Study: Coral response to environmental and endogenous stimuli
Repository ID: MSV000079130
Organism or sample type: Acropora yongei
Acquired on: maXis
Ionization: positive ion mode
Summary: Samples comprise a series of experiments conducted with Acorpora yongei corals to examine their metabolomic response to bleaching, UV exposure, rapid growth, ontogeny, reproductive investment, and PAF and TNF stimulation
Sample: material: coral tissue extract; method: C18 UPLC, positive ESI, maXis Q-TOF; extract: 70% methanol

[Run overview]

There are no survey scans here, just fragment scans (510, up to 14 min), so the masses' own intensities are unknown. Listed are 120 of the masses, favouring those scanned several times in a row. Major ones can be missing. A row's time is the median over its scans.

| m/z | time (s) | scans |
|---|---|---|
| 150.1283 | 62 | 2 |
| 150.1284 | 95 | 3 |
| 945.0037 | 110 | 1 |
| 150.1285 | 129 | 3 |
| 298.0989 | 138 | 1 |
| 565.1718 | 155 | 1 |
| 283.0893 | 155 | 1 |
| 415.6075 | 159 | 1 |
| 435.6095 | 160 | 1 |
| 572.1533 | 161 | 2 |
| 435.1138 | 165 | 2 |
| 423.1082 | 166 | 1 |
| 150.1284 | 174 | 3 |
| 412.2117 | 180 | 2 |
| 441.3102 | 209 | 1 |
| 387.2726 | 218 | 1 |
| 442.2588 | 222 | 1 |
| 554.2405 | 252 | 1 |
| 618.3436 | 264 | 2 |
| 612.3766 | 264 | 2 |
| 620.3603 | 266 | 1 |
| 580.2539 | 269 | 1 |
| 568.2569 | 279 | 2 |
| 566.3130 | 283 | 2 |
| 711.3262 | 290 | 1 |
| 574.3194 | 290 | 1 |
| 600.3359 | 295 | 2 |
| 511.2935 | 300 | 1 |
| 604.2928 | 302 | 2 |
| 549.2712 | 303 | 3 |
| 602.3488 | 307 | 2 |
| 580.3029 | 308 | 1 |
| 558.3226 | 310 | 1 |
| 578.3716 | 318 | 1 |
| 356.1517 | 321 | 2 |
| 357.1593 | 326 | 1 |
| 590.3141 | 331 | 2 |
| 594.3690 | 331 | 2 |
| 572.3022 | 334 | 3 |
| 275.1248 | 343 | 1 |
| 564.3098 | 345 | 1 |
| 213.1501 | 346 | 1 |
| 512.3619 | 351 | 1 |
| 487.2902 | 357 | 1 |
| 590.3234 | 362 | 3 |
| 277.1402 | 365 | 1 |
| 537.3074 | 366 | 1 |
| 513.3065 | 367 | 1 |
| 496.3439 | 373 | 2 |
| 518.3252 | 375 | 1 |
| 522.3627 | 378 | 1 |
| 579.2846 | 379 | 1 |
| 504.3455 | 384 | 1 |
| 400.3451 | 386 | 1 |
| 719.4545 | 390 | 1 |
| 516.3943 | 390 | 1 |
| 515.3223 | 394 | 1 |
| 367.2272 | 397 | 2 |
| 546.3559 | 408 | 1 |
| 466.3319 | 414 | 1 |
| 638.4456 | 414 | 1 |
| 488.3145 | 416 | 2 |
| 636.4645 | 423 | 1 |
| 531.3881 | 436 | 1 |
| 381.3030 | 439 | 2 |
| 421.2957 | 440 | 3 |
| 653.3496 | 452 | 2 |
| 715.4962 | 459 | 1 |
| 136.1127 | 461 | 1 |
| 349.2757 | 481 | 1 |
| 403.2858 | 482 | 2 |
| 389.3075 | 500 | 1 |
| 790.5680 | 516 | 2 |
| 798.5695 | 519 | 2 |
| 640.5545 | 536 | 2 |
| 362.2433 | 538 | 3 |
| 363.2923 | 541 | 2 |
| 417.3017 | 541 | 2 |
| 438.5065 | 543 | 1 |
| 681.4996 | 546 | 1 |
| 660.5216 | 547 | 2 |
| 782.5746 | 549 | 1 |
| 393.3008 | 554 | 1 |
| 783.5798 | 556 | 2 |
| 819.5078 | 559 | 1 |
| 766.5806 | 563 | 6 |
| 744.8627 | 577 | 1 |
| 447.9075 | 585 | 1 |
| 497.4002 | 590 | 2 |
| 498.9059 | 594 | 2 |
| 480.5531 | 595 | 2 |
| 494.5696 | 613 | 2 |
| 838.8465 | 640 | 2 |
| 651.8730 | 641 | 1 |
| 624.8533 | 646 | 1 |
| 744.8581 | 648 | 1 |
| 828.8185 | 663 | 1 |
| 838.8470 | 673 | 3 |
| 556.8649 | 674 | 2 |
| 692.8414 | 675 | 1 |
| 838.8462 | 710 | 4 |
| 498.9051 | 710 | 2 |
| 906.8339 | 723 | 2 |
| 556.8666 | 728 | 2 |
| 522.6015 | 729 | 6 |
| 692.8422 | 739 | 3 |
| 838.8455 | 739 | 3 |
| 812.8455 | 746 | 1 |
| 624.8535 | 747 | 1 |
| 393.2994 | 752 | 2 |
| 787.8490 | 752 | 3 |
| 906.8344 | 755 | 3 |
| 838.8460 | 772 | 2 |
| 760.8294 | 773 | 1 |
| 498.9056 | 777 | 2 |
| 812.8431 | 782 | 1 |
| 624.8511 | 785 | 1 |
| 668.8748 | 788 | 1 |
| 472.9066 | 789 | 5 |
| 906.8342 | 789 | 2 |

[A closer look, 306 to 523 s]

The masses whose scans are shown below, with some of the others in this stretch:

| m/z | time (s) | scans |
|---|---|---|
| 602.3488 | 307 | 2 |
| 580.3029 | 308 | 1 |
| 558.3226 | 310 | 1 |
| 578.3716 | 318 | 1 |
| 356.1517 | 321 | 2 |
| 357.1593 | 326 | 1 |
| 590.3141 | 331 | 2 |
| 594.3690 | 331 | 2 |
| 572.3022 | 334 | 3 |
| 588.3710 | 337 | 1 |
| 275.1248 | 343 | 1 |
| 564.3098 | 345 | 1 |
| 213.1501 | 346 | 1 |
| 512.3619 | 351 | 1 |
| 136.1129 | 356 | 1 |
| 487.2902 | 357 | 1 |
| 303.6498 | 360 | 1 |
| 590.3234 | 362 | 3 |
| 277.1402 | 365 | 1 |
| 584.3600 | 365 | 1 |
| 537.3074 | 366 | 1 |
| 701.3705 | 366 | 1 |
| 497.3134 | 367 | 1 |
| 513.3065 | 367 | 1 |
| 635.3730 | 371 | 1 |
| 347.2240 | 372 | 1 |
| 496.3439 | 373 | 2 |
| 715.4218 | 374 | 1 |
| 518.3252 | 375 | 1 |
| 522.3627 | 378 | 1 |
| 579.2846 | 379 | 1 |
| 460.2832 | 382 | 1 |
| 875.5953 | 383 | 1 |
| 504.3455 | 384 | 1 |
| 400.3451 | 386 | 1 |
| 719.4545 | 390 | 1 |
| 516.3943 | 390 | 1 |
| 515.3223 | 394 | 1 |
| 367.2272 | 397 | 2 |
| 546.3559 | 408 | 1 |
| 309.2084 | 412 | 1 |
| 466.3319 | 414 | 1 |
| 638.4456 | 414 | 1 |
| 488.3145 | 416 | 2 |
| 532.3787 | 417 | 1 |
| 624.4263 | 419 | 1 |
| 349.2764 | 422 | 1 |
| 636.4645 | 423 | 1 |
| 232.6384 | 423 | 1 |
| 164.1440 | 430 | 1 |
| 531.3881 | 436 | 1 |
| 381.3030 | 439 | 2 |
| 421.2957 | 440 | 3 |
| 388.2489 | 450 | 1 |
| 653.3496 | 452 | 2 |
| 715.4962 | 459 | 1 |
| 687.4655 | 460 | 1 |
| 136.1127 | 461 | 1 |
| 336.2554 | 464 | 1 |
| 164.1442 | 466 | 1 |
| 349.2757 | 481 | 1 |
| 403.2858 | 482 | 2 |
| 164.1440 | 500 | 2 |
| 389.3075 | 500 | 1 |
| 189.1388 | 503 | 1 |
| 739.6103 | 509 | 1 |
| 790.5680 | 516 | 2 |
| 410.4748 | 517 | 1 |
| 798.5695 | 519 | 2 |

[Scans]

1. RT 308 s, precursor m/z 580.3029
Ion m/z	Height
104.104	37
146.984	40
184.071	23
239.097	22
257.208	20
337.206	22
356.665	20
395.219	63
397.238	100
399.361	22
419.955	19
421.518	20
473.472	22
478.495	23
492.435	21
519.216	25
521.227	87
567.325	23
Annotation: Tentative composition C28H48NNaO8P+. This ion alone may not settle the call. Estimated probability 0.65.
Assigned peaks:
m/z 146.984 C4H4O4P+
m/z 399.361 C26H48NaO+ (C2NO7P lost)
m/z 521.227 C25H39NaO8P+ (C3H9N lost)

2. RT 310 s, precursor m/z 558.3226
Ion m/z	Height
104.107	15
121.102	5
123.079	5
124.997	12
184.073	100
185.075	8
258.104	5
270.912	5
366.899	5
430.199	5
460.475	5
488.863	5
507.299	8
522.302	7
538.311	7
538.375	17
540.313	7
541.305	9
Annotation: A weak lead: PC 20:4, C28H48NO8P, [M+H]+. A better scan would help confirm this. Estimated probability 0.52.
Assigned peaks:
m/z 104.107 C5H14NO+
m/z 121.102 C9H13+
m/z 123.079 C8H11O+
m/z 184.073 C5H15NO4P+
m/z 430.199 C20H33NO7P+ (C8H16O lost)
m/z 540.313 C28H47NO7P+ (H2O lost)

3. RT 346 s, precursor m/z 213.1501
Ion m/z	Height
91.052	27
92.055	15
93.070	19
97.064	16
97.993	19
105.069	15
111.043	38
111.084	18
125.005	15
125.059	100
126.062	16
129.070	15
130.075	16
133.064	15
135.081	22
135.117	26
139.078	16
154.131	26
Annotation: Tentative composition C12H21O3+. Some main peaks are unassigned, so the spectrum may be mixed.

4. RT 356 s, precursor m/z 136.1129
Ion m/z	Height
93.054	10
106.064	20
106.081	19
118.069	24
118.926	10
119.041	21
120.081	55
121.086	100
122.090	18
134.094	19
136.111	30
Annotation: Tentative composition C9H14N+. A better scan would help confirm this. Some main peaks are unassigned, so the spectrum may be mixed.

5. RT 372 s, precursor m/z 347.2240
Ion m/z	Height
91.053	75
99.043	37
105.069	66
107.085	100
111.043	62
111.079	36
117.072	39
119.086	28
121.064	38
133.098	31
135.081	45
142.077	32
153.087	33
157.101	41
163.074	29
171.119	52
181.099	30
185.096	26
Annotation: Tentative composition C21H31O4+. Estimated probability 0.68.
Assigned peaks:
m/z 91.053 C7H7+
m/z 99.043 C5H7O2+
m/z 105.069 C8H9+
m/z 107.085 C8H11+
m/z 111.043 C6H7O2+
m/z 111.079 C7H11O+
m/z 119.086 C9H11+
m/z 121.064 C8H9O+
m/z 135.081 C9H11O+
m/z 157.101 C12H13+ (C9H18O4 lost)
m/z 163.074 C10H11O2+ (C11H20O2 lost)
m/z 171.119 C13H15+ (C8H16O4 lost)
m/z 185.096 C13H13O+ (C8H18O3 lost)

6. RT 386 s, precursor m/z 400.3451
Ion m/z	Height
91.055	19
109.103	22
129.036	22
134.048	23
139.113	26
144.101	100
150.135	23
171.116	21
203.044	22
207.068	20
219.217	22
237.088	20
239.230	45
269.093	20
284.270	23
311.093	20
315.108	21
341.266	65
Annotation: Tentative composition C23H46NO4+. A better scan would help confirm this. Some main peaks are unassigned, so the spectrum may be mixed.

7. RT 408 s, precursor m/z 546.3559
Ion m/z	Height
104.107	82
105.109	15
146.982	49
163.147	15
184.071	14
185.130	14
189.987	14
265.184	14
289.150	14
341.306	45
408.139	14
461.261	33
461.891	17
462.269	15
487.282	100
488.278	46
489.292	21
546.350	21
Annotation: A weak lead: LPC 18:0, C26H54NO7P, [M+Na]+. Estimated probability 0.69.
Assigned peaks:
m/z 104.107 C5H14NO+
m/z 146.982 C2H5NaO4P+
m/z 189.987 C3H6NNaO5P+
m/z 341.306 C21H41O3+
m/z 461.261 C21H43NaO7P+ (C5H11N lost)
m/z 487.282 C23H45NaO7P+ (C3H9N lost)
m/z 488.278 C22H44NNaO7P+ (C4H10 lost)
m/z 489.292 C23H47NaO7P+ (C3H7N lost)
m/z 546.350 C26H54NNaO7P+ (precursor)

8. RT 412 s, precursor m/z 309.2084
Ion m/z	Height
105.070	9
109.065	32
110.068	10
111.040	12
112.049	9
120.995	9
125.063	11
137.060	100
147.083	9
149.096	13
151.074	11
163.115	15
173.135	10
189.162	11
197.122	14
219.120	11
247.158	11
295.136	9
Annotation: Tentative composition C18H29O4+. Estimated probability 0.69.
Possible structures for C18H28O4 [M+H]+ (probability):
0.24 5-O-Methylembelin, CCCCCCCCCCCC1=C(O)C(=O)C=C(OC)C1=O
0.04 5-hydroxy-1-(4-hydroxy-3-methoxyphenyl)undecan-3-one, CCCCCCC(O)CC(=O)CCc1ccc(O)c(OC)c1
0.72 something else
Assigned peaks:
m/z 105.070 C8H9+
m/z 109.065 C7H9O+
m/z 137.060 C8H9O2+ (C10H20O2 lost)
m/z 149.096 C10H13O+ (C8H16O3 lost)
m/z 151.074 C9H11O2+ (C9H18O2 lost)
m/z 189.162 C14H21+ (C4H8O4 lost)

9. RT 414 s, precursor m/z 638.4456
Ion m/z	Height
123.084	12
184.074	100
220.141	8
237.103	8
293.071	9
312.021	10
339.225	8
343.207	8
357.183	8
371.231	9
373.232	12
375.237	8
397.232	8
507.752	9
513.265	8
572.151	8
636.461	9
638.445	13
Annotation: A weak lead: PS O-26:0, C32H64NO9P, [M+H]+. A better scan would help confirm this. Estimated probability 0.53.
Assigned peaks:
m/z 373.232 C16H38O7P+
m/z 397.232 C18H38O7P+
m/z 638.445 C32H65NO9P+ (precursor)

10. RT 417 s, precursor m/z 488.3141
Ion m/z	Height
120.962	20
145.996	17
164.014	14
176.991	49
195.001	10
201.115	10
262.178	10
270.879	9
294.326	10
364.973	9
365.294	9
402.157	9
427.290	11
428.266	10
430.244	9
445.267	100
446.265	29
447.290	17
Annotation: Likely the lipid LPE O-18:1 (C23H48NO6P, [M+Na]+). Estimated probability 0.75.
Assigned peaks:
m/z 145.996 C2H6NNaO3P+
m/z 176.991 C3H7NaO5P+
m/z 445.267 C21H43NaO6P+ (C2H5N lost)
m/z 446.265 C20H42NNaO6P+ (C3H6 lost)
m/z 447.290 C23H44O6P+

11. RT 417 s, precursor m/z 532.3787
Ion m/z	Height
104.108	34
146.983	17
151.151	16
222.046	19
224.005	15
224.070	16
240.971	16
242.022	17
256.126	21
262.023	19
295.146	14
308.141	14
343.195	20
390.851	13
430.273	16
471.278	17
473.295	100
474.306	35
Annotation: Composition C26H56NNaO6P+; not identified further. A better scan would help confirm this.

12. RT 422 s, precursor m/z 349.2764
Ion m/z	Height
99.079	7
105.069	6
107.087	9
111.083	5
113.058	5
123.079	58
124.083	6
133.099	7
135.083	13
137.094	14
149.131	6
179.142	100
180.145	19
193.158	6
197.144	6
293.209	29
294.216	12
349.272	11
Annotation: Tentative composition C22H37O3+. Estimated probability 0.58.
Possible structures for C22H36O3 [M+H]+ (probability):
0.10 12,15-Epoxy-13,14-dimethyleicosa-10,12,14-trienoic acid, CCCCCc1oc(C=CCCCCCCCCC(=O)O)c(C)c1C
0.90 something else
Assigned peaks:
m/z 99.079 C6H11O+
m/z 105.069 C8H9+
m/z 107.087 C8H11+
m/z 113.058 C6H9O2+
m/z 123.079 C8H11O+
m/z 133.099 C10H13+
m/z 137.094 C9H13O+
m/z 149.131 C11H17+
m/z 179.142 C12H19O+ (C10H18O2 lost)
m/z 193.158 C13H21O+ (C9H16O2 lost)
m/z 293.209 C18H29O3+ (C4H8 lost)
m/z 349.272 C22H37O3+ (precursor)

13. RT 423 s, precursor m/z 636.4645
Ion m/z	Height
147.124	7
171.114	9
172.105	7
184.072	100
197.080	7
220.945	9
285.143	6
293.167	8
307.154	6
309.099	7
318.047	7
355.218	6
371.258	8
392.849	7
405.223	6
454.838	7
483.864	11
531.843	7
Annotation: A weak lead: PC 25:0, C33H66NO8P, [M+H]+. Estimated probability 0.65.
Assigned peaks:
m/z 184.072 C5H15NO4P+
m/z 197.080 C10H13O4+
m/z 307.154 C17H23O5+
m/z 371.258 C17H40O6P+

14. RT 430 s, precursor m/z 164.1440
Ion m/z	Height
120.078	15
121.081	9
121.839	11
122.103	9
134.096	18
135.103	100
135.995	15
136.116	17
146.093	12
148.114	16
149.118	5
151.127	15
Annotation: C11H18N+; most likely C11H17N as [M+H]+. No structure assigned. A better scan would help confirm this. Estimated probability 0.83.
Assigned peaks:
m/z 134.096 C9H12N+ (C2H6 lost)

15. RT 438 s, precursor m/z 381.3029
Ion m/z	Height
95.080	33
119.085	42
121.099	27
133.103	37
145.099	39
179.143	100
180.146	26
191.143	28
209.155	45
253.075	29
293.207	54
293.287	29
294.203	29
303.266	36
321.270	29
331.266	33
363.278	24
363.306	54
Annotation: Tentative composition C23H41O4+. A better scan would help confirm this. Some main peaks are unassigned, so the spectrum may be mixed.

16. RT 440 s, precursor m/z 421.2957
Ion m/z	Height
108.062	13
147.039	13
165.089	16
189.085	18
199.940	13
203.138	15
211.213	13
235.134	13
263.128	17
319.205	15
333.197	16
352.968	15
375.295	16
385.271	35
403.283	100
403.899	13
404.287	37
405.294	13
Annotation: Tentative composition C25H41O5+. Some main peaks are unassigned, so the spectrum may be mixed.

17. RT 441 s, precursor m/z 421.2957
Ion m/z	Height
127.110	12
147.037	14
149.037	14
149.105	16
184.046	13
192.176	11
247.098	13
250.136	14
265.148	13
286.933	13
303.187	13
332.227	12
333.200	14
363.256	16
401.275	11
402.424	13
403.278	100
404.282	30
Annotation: Tentative composition C25H41O5+. A better scan would help confirm this. Some main peaks are unassigned, so the spectrum may be mixed.

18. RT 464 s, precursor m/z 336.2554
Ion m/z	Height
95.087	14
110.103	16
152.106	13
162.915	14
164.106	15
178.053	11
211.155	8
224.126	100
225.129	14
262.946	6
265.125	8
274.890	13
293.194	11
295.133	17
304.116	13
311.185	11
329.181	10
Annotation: Tentative composition C20H34NO3+. Estimated probability 0.63.
Assigned peaks:
m/z 95.087 C7H11+
m/z 152.106 C9H14NO+ (C11H20O2 lost)
m/z 164.106 C10H14NO+ (C10H20O2 lost)
m/z 224.126 C12H18NO3+ (C8H16 lost)

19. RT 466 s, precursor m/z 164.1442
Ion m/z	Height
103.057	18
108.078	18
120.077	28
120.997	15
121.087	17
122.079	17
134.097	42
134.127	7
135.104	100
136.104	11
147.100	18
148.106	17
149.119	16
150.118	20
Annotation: C11H18N+; most likely C11H17N as [M+H]+. No structure assigned. A better scan would help confirm this. Estimated probability 0.87.
Assigned peaks:
m/z 134.097 C9H12N+ (C2H6 lost)

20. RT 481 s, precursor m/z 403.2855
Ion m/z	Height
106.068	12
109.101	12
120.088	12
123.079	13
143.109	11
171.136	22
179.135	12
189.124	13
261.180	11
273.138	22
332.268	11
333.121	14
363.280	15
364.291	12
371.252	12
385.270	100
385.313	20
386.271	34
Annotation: Tentative composition C23H40NaO4+. A better scan would help confirm this.

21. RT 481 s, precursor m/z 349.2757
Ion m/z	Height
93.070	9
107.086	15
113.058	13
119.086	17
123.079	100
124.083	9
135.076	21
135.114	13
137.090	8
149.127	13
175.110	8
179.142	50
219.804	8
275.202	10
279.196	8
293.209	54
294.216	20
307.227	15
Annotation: Tentative composition C22H37O3+. Estimated probability 0.60.
Possible structures for C22H36O3 [M+H]+ (probability):
0.09 12,15-Epoxy-13,14-dimethyleicosa-10,12,14-trienoic acid, CCCCCc1oc(C=CCCCCCCCCC(=O)O)c(C)c1C
0.08 CC(=O)OCCC(C)CCC1(C)C(C)CCC2(C)C(C=O)=CCCC21
0.08 CCCC=Cc1oc(CCCCCCCCCCC(=O)O)c(C)c1C
0.75 something else
Assigned peaks:
m/z 93.070 C7H9+
m/z 107.086 C8H11+
m/z 113.058 C6H9O2+
m/z 119.086 C9H11+
m/z 123.079 C8H11O+
m/z 175.110 C12H15O+ (C10H22O2 lost)
m/z 179.142 C12H19O+ (C10H18O2 lost)
m/z 275.202 C18H27O2+ (C4H10O lost)
m/z 279.196 C17H27O3+ (C5H10 lost)
m/z 293.209 C18H29O3+ (C4H8 lost)
m/z 307.227 C19H31O3+ (C3H6 lost)

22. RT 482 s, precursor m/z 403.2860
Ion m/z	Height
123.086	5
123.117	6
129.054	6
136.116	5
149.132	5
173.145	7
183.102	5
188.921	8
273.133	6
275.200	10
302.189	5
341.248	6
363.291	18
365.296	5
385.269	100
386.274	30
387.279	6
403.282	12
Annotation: Tentative composition C23H40NaO4+. A better scan would help confirm this. Estimated probability 0.80.
Assigned peaks:
m/z 123.117 C9H15+
m/z 183.102 C10H15O3+
m/z 385.269 C23H38NaO3+ (H2O lost)
m/z 403.282 C23H40NaO4+ (precursor)

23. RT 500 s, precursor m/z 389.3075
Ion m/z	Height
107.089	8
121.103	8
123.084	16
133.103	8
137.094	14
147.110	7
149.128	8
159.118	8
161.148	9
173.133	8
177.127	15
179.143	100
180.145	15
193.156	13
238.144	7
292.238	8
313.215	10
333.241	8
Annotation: Composition C25H41O3+; not identified further. A better scan would help confirm this. Estimated probability 0.90.
Assigned peaks:
m/z 121.103 C9H13+
m/z 133.103 C10H13+
m/z 159.118 C12H15+
m/z 173.133 C13H17+
m/z 177.127 C12H17O+
m/z 179.143 C12H19O+
m/z 333.241 C21H33O3+ (C4H8 lost)

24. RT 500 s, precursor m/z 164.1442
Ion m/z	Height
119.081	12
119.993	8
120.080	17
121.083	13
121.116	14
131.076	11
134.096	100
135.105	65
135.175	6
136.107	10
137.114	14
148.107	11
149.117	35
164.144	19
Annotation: C11H18N+; most likely C11H17N as [M+H]+. No structure assigned. A better scan would help confirm this. Estimated probability 0.91.
Assigned peaks:
m/z 120.080 C8H10N+ (C3H8 lost)
m/z 134.096 C9H12N+ (C2H6 lost)
m/z 164.144 C11H18N+ (precursor)

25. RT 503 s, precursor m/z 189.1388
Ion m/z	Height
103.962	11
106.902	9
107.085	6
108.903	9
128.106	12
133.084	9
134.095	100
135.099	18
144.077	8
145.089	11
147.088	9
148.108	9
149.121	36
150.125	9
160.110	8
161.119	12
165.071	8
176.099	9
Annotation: Tentative composition C12H17N2+. A better scan would help confirm this. Estimated probability 0.87.
Assigned peaks:
m/z 107.085 C8H11+ (C4H6N2 lost)
m/z 134.095 C9H12N+ (C3H5N lost)
m/z 160.110 C11H14N+ (CH3N lost)

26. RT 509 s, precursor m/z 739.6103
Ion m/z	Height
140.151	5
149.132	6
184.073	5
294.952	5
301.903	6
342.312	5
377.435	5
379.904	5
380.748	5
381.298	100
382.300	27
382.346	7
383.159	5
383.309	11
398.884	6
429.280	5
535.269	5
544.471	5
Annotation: Composition C42H84NaO8+; not identified further. A better scan would help confirm this. Estimated probability 0.91.
Assigned peaks:
m/z 149.132 C11H17+
m/z 383.309 C21H44NaO4+
m/z 429.280 C21H42NaO7+

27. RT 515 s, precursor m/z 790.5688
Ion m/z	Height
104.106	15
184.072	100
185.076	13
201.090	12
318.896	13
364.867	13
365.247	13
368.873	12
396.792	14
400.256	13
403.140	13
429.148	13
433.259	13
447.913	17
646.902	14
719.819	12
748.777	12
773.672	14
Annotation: Tentative composition C42H81NO10P+. A better scan would help confirm this.

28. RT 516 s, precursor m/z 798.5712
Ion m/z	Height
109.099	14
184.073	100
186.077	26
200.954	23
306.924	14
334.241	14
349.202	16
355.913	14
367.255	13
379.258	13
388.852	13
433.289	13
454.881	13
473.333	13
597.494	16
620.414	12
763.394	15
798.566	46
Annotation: Tentative composition C44H81NO9P+. A better scan would help confirm this. Estimated probability 0.71.
Assigned peaks:
m/z 184.073 C5H15NO4P+
m/z 349.202 C20H29O5+
m/z 798.566 C44H81NO9P+ (precursor)

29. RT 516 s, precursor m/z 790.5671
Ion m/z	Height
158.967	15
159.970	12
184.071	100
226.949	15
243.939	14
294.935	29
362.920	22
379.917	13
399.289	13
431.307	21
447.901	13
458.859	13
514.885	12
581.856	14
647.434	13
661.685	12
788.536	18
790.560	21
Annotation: Tentative composition C42H81NO10P+. A better scan would help confirm this.

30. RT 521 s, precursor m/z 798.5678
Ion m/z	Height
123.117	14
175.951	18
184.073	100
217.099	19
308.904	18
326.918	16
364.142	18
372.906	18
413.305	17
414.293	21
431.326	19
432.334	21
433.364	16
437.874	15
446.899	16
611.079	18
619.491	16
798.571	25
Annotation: A weak lead: PC 36:4;O, C44H80NO9P, [M+H]+. Estimated probability 0.58.
Assigned peaks:
m/z 123.117 C9H15+
m/z 184.073 C5H15NO4P+
m/z 798.571 C44H81NO9P+ (precursor)

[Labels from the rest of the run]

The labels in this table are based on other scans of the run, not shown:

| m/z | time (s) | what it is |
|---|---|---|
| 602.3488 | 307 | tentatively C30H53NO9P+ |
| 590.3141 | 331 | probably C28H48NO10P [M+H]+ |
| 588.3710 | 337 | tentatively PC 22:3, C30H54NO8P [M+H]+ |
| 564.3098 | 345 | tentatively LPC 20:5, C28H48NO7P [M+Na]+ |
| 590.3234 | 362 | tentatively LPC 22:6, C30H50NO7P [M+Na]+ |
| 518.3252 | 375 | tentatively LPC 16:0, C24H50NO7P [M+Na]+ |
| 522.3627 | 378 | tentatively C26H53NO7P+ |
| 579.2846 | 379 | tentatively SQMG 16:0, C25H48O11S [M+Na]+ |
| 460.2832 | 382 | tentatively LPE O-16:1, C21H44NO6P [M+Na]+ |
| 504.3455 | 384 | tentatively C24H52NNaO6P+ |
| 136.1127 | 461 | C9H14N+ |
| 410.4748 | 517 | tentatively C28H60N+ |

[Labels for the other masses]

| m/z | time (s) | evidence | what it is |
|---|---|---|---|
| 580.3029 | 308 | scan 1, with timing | probably [M+Na]+ of the molecule that gives 558.3226 (tentatively PC 20:4) |
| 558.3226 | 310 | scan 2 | tentatively PC 20:4, C28H48NO8P [M+H]+ |
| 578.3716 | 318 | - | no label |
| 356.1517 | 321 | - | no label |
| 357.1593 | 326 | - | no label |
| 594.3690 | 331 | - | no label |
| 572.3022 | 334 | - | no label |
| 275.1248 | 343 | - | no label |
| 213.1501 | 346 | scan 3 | tentatively C12H21O3+ (the spectrum may be mixed) |
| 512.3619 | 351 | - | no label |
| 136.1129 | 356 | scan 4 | tentatively C9H14N+ (the spectrum may be mixed) |
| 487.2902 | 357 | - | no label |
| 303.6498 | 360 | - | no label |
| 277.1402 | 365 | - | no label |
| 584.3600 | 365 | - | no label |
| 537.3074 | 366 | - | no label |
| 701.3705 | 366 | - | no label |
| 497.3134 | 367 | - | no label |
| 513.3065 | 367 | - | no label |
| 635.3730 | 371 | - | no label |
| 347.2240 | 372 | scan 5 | tentatively C21H31O4+ |
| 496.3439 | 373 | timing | probably [M+H]+ of the molecule that gives 518.3252 (tentatively LPC 16:0) |
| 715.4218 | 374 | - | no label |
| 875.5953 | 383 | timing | probably [2M+H]+ of the molecule that gives 460.2832 (tentatively LPE O-16:1) |
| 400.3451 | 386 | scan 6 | tentatively C23H46NO4+ (the spectrum may be mixed) |
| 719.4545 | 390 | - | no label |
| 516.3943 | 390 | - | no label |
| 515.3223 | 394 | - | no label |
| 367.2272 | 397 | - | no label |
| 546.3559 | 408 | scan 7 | tentatively LPC 18:0, C26H54NO7P [M+Na]+ |
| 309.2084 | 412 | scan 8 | tentatively C18H29O4+ |
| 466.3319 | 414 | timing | probably [M+H]+ of the molecule that gives 488.3145 (likely LPE O-18:1) |
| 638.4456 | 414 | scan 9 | tentatively PS O-26:0, C32H64NO9P [M+H]+ |
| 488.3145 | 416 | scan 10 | likely LPE O-18:1, C23H48NO6P [M+Na]+ |
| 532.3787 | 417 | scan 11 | probably C26H56NNaO6P+ |
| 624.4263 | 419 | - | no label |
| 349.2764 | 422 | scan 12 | tentatively C22H37O3+ |
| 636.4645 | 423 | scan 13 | tentatively PC 25:0, C33H66NO8P [M+H]+ |
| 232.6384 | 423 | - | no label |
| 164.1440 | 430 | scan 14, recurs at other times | probably C11H17N [M+H]+ (perhaps background, or a peak's tail) |
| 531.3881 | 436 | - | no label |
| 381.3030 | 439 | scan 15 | tentatively C23H41O4+ (the spectrum may be mixed) |
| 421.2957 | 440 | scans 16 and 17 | tentatively C25H41O5+ (the spectrum may be mixed) |
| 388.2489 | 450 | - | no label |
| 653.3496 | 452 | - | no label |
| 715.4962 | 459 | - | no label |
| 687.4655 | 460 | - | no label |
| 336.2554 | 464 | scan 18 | tentatively C20H34NO3+ |
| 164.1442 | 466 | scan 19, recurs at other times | probably C11H17N [M+H]+ (perhaps background, or a peak's tail) |
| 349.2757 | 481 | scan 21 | tentatively C22H37O3+ |
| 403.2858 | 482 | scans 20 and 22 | tentatively C23H40NaO4+ |
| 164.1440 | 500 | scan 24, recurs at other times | probably C11H17N [M+H]+ (perhaps background, or a peak's tail) |
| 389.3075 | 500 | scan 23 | probably C25H41O3+ |
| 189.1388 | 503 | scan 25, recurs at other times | tentatively C12H17N2+ (perhaps background, or a peak's tail) |
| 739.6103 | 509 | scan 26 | probably C42H84NaO8+ |
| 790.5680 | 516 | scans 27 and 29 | tentatively C42H81NO10P+ |
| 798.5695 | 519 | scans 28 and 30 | tentatively PC 36:4;O, C44H80NO9P [M+H]+ |

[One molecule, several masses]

- At 310 s, 2 masses probably come from one molecule, tentatively PC 20:4 (C28H48NO8P): 558.3226 [M+H]+ and 580.3029 [M+Na]+.
- At 375 s, 2 masses probably come from one molecule, tentatively LPC 16:0 (C24H50NO7P): 518.3252 [M+Na]+ and 496.3439 [M+H]+.
- At 382 s, 2 masses probably come from one molecule, tentatively LPE O-16:1 (C21H44NO6P): 460.2832 [M+Na]+ and 875.5953 [2M+H]+.
- At 416 s, 2 masses probably come from one molecule, likely LPE O-18:1 (C23H48NO6P): 488.3145 [M+Na]+ and 466.3319 [M+H]+.